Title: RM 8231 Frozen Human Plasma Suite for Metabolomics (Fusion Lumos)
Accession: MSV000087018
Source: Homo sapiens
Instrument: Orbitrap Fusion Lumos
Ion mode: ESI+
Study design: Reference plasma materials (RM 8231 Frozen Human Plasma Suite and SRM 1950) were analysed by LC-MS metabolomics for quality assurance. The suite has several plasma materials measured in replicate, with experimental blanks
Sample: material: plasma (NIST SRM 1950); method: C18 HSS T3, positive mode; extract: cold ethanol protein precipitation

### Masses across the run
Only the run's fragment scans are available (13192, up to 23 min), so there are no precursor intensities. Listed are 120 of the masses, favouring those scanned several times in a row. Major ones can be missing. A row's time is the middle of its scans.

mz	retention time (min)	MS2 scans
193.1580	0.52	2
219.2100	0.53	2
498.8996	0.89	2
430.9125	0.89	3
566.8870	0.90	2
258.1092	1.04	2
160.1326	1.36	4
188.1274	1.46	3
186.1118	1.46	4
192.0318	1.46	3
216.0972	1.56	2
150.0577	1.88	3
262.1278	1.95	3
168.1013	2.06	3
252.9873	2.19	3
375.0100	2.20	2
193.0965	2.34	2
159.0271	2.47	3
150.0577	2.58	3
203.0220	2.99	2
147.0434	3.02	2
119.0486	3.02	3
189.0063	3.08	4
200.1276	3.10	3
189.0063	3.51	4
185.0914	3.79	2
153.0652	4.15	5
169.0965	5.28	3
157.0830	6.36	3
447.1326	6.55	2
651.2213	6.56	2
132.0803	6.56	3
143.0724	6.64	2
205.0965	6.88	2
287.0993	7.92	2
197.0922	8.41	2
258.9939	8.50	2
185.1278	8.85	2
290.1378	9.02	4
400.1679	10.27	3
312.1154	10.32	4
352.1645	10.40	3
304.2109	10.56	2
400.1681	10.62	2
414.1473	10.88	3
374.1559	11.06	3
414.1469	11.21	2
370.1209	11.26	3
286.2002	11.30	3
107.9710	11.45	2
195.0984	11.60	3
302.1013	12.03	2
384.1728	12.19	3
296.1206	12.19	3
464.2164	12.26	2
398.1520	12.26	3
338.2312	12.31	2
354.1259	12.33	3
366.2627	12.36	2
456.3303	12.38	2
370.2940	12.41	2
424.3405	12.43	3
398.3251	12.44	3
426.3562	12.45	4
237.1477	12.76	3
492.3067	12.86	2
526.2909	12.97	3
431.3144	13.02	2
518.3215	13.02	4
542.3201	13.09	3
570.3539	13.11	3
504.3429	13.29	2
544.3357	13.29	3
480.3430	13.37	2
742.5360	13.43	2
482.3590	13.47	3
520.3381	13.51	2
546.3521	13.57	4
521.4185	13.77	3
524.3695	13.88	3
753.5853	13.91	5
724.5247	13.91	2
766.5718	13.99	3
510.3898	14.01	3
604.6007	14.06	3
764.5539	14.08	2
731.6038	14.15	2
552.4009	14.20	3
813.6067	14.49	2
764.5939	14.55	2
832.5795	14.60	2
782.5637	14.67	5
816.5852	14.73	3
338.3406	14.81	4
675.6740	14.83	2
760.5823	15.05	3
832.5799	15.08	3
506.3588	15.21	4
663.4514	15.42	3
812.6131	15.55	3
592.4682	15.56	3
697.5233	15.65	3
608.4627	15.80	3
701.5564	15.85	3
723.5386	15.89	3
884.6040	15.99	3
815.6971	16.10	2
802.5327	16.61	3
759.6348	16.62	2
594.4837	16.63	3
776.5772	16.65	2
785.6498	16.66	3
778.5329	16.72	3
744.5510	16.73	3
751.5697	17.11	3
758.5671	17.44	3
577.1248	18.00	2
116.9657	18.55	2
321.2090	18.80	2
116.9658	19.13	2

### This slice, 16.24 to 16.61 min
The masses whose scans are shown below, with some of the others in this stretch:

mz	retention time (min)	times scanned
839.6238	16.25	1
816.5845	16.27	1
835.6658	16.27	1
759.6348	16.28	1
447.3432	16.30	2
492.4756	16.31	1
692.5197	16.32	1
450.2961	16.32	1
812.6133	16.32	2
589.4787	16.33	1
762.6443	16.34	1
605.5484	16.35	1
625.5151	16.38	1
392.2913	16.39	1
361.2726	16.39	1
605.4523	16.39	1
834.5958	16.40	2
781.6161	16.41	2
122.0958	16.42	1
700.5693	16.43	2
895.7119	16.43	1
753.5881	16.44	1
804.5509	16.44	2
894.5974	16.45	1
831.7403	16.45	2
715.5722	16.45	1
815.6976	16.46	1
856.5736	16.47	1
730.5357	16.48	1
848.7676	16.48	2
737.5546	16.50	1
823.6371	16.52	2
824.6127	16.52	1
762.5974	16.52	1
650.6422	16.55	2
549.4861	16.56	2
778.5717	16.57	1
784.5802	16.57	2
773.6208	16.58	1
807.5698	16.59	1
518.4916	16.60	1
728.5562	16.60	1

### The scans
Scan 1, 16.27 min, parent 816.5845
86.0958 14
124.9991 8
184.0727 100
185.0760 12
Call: Tentative composition C46H84NNaO7P+. (p = 0.57). Class: Glycerophospholipids.
Annotated peaks: 86.0958: C5H12N+

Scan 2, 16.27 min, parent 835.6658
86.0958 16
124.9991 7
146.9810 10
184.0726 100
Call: Tentative composition C47H93N2NaO6P+. (p = 0.60).
Annotated peaks: 86.0958: C5H12N+; 146.9810: C2H5NaO4P+

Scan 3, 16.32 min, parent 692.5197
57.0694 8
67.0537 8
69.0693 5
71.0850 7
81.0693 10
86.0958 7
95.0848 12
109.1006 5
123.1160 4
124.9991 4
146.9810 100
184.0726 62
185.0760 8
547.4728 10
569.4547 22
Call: Tentative composition C37H75NO8P+.

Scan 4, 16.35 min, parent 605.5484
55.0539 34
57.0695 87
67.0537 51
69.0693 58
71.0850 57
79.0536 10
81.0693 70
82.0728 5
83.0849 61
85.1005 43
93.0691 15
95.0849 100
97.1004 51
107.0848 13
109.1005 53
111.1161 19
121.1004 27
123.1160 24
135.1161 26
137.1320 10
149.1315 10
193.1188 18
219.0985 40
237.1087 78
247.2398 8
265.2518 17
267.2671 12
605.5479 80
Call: Ion C39H73O4+, likely [M+H-H2O]+ of C39H74O5; structure open. (p = 0.94). Class: Glycerolipids.
Annotated peaks: 55.0539: C4H7+; 57.0695: C4H9+; 67.0537: C5H7+; 69.0693: C5H9+; 71.0850: C5H11+; 79.0536: C6H7+; 81.0693: C6H9+; 83.0849: C6H11+; 85.1005: C6H13+; 93.0691: C7H9+; 95.0849: C7H11+; 97.1004: C7H13+; 107.0848: C8H11+; 109.1005: C8H13+; 111.1161: C8H15+; 121.1004: C9H13+; 123.1160: C9H15+; 135.1161: C10H15+; 137.1320: C10H17+; 149.1315: C11H17+; 247.2398: C18H31+; 267.2671: C18H35O+; 605.5479: C39H73O4+ precursor

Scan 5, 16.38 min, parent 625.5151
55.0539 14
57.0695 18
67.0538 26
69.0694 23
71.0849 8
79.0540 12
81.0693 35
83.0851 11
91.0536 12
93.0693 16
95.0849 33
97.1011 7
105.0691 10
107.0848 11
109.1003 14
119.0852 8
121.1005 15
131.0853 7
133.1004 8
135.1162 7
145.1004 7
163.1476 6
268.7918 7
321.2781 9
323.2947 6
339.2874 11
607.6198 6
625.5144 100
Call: Ion C41H69O4+, likely [M+H-H2O]+ of C41H70O5; structure open. (p = 0.87). Class: Glycerolipids.
Annotated peaks: 55.0539: C4H7+; 57.0695: C4H9+; 67.0538: C5H7+; 69.0694: C5H9+; 71.0849: C5H11+; 79.0540: C6H7+; 81.0693: C6H9+; 83.0851: C6H11+; 91.0536: C7H7+; 93.0693: C7H9+; 95.0849: C7H11+; 97.1011: C7H13+; 105.0691: C8H9+; 107.0848: C8H11+; 109.1003: C8H13+; 119.0852: C9H11+; 121.1005: C9H13+; 131.0853: C10H11+; 133.1004: C10H13+; 135.1162: C10H15+; 145.1004: C11H13+; 163.1476: C12H19+; 339.2874: C21H39O3+; 625.5144: C41H69O4+ precursor

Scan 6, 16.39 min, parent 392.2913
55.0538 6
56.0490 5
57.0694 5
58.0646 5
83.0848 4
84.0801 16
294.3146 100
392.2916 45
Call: Ion formula C20H43NO4P+; adduct and structure open.

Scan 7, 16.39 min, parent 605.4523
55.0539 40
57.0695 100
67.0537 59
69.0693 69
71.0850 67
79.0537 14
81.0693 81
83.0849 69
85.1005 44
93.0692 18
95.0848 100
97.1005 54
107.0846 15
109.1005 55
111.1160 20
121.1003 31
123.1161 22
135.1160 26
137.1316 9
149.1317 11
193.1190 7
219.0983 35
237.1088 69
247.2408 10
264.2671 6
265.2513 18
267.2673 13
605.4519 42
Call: Fragments with one fitting formula: 149.1317 C11H17+, 137.1316 C10H17+, 135.1160 C10H15+, 123.1161 C9H15+, 121.1003 C9H13+, 111.1160 C8H15+, 109.1005 C8H13+, 107.0846 C8H11+, 97.1005 C7H13+, 95.0848 C7H11+, 93.0692 C7H9+, 85.1005 C6H13+, 83.0849 C6H11+, 81.0693 C6H9+, 79.0537 C6H7+, 71.0850 C5H11+, 69.0693 C5H9+, 67.0537 C5H7+, 57.0695 C4H9+, 55.0539 C4H7+. Candidate ion formulas, none certain: C38H62NaO4+, score 0.10.

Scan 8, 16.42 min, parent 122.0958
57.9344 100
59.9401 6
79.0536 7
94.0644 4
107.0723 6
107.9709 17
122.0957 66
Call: Tentative composition C8H12N+. Some main peaks are unassigned, so the spectrum may be mixed.

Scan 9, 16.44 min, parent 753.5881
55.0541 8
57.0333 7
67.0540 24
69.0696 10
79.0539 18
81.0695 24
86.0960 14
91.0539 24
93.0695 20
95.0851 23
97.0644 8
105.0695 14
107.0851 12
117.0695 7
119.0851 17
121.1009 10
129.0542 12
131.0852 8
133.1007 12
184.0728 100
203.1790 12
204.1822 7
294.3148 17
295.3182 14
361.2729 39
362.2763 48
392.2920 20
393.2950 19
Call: Tentative composition C41H83N2NaO6P+. (p = 0.83). Class: Sphingolipids. This scan alone may not settle the call.
Annotated peaks: 55.0541: C4H7+; 57.0333: C3H5O+; 67.0540: C5H7+; 69.0696: C5H9+; 79.0539: C6H7+; 81.0695: C6H9+; 86.0960: C5H12N+; 91.0539: C7H7+; 93.0695: C7H9+; 95.0851: C7H11+; 97.0644: C6H9O+; 105.0695: C8H9+; 107.0851: C8H11+; 117.0695: C9H9+; 119.0851: C9H11+; 121.1009: C9H13+; 131.0852: C10H11+; 133.1007: C10H13+; 203.1790: C15H23+; 392.2920: C27H38NO+

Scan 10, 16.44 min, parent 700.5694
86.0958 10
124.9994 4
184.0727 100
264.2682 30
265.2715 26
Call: hexosylceramide; HexCer 18:1;O2/16:0; C40H77NO8; [M+H]+. Double-bond positions are not determined.

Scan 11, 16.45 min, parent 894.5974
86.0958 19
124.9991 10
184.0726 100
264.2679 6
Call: The ion is best explained as C53H85NO8P+.
Annotated peaks: 86.0958: C5H12N+; 124.9991: C2H6O4P+; 184.0726: C5H15NO4P+

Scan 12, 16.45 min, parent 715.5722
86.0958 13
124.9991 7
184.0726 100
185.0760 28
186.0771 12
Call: sphingomyelin; SM 35:2;O2; C40H79N2O6P; [M+H]+.
Annotated peaks: 86.0958: C5H12N+; 124.9991: C2H6O4P+; 184.0726: C5H15NO4P+

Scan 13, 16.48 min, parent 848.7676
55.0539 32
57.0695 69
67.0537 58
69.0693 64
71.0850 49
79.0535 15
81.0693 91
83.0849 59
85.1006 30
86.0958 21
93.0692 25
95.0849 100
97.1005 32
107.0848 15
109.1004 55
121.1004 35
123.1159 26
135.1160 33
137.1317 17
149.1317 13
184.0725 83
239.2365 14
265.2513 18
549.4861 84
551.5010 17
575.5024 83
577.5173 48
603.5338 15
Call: Level 4: C53H102NO6+.
Annotated peaks: 55.0539: C4H7+; 57.0695: C4H9+; 67.0537: C5H7+; 69.0693: C5H9+; 71.0850: C5H11+; 79.0535: C6H7+; 81.0693: C6H9+; 83.0849: C6H11+; 85.1006: C6H13+; 86.0958: C5H12N+; 93.0692: C7H9+; 95.0849: C7H11+; 97.1005: C7H13+; 107.0848: C8H11+; 109.1004: C8H13+; 121.1004: C9H13+; 123.1159: C9H15+; 135.1160: C10H15+; 137.1317: C10H17+; 149.1317: C11H17+; 265.2513: C18H33O+; 551.5010: C35H67O4+

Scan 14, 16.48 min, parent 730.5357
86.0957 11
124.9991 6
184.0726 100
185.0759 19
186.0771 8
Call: Lipid: PC 32:2 (C40H76NO8P, [M+H]+).
Annotated peaks: 86.0957: C5H12N+; 124.9991: C2H6O4P+; 184.0726: C5H15NO4P+

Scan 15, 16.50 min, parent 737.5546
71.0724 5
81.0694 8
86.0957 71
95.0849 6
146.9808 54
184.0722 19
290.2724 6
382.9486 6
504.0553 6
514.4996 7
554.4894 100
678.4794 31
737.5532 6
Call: Appears at about the same time as scan 12, and together they fit one molecule, C40H79N2O6P, as [M+H]+ there and [M+Na]+ here. The ion is then C40H79N2NaO6P+.
Annotated peaks: 81.0694: C6H9+; 86.0957: C5H12N+; 95.0849: C7H11+; 146.9808: C2H5NaO4P+; 554.4894: C37H64NO2+; 678.4794: C37H70NNaO6P+; 737.5532: C40H79N2NaO6P+ precursor

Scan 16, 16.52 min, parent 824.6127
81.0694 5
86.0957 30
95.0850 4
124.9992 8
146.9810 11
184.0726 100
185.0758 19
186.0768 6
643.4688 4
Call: Ion C47H87NO8P+, likely [M+H]+ of C47H86NO8P; structure open. (p = 0.95). Class: Glycerophospholipids.
Annotated peaks: 81.0694: C6H9+; 86.0957: C5H12N+; 95.0850: C7H11+; 124.9992: C2H6O4P+; 184.0726: C5H15NO4P+

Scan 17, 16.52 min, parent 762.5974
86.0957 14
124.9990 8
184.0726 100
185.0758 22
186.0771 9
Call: Fragments are those of a phosphatidylcholine. Mass fits PC 34:0, C42H84NO8P, as [M+H]+. Only the total of carbons and double bonds is known.
Annotated peaks: 86.0957: C5H12N+; 124.9990: C2H6O4P+; 184.0726: C5H15NO4P+

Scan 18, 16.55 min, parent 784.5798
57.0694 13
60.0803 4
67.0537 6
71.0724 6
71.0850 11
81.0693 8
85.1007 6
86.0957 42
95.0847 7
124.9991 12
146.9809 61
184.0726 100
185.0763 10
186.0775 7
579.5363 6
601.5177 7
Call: Elutes with scan 17, and the two masses fit one molecule, C42H84NO8P, as [M+H]+ there and [M+Na]+ here. So this ion is probably C42H84NNaO8P+.
Annotated peaks: 57.0694: C4H9+; 60.0803: C3H10N+; 67.0537: C5H7+; 71.0850: C5H11+; 81.0693: C6H9+; 85.1007: C6H13+; 86.0957: C5H12N+; 95.0847: C7H11+; 146.9809: C2H5NaO4P+

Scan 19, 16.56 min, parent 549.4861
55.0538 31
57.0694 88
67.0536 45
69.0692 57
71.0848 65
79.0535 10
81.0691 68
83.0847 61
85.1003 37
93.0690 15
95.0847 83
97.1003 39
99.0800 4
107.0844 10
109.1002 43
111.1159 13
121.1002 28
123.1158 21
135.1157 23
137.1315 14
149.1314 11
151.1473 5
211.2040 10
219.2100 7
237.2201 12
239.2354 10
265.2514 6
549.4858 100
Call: Ion formula C35H65O4+; adduct and structure open. (p = 1.00). Class: Glycerolipids.
Annotated peaks: 55.0538: C4H7+; 57.0694: C4H9+; 67.0536: C5H7+; 69.0692: C5H9+; 71.0848: C5H11+; 79.0535: C6H7+; 81.0691: C6H9+; 83.0847: C6H11+; 85.1003: C6H13+; 93.0690: C7H9+; 95.0847: C7H11+; 97.1003: C7H13+; 99.0800: C6H11O+; 107.0844: C8H11+; 109.1002: C8H13+; 111.1159: C8H15+; 121.1002: C9H13+; 123.1158: C9H15+; 135.1157: C10H15+; 137.1315: C10H17+; 149.1314: C11H17+; 151.1473: C11H19+; 211.2040: C14H27O+; 219.2100: C16H27+; 237.2201: C16H29O+; 239.2354: C16H31O+; 265.2514: C18H33O+; 549.4858: C35H65O4+ precursor

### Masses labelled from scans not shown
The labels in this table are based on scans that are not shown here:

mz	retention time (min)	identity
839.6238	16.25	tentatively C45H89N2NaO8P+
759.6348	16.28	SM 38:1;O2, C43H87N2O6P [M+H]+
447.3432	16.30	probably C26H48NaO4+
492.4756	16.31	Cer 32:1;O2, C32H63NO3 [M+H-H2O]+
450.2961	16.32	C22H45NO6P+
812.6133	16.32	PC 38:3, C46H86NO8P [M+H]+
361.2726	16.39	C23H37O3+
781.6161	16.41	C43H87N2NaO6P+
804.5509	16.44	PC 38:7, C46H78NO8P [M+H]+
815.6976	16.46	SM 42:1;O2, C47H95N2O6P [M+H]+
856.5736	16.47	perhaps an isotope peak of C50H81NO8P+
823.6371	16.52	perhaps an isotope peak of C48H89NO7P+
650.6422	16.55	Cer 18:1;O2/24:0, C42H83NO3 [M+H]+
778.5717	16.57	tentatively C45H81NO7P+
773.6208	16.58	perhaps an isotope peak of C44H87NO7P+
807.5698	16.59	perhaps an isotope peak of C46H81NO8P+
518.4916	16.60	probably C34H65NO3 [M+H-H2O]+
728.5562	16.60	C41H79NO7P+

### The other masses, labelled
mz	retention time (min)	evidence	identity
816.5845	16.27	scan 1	tentatively C46H84NNaO7P+
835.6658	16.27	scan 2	tentatively C47H93N2NaO6P+
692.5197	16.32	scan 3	tentatively C37H75NO8P+
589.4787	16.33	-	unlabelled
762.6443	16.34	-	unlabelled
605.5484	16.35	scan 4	probably C39H74O5 [M+H-H2O]+
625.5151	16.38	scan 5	probably C41H70O5 [M+H-H2O]+
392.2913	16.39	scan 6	probably C20H43NO4P+
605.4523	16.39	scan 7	unlabelled
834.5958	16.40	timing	probably [M+Na]+ of the molecule that gives 812.6133 (PC 38:3)
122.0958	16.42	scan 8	tentatively C8H12N+ (the spectrum may be mixed)
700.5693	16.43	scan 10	HexCer 18:1;O2/16:0, C40H77NO8 [M+H]+
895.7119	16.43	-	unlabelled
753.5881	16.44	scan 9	tentatively C41H83N2NaO6P+
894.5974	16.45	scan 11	C53H85NO8P+
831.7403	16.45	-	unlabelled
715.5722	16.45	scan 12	SM 35:2;O2, C40H79N2O6P [M+H]+
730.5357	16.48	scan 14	PC 32:2, C40H76NO8P [M+H]+
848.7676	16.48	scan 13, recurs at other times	C53H102NO6+ (perhaps background, or a peak's tail)
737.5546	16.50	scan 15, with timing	probably [M+Na]+ of the molecule that gives 715.5722 (SM 35:2;O2)
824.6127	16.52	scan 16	probably C47H86NO8P [M+H]+
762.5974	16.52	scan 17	PC 34:0, C42H84NO8P [M+H]+
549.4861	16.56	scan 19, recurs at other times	C35H65O4+ (perhaps background, or a peak's tail)
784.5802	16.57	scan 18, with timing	probably [M+Na]+ of the molecule that gives 762.5974 (PC 34:0)

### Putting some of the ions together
- At 16.32 min, 2 masses probably come from one molecule, PC 38:3 (C46H86NO8P): 812.6133 [M+H]+ and 834.5958 [M+Na]+.
- At 16.45 min, 2 masses probably come from one molecule, SM 35:2;O2 (C40H79N2O6P): 715.5722 [M+H]+ and 737.5546 [M+Na]+.
- At 16.52 min, 2 masses probably come from one molecule, PC 34:0 (C42H84NO8P): 762.5974 [M+H]+ and 784.5802 [M+Na]+.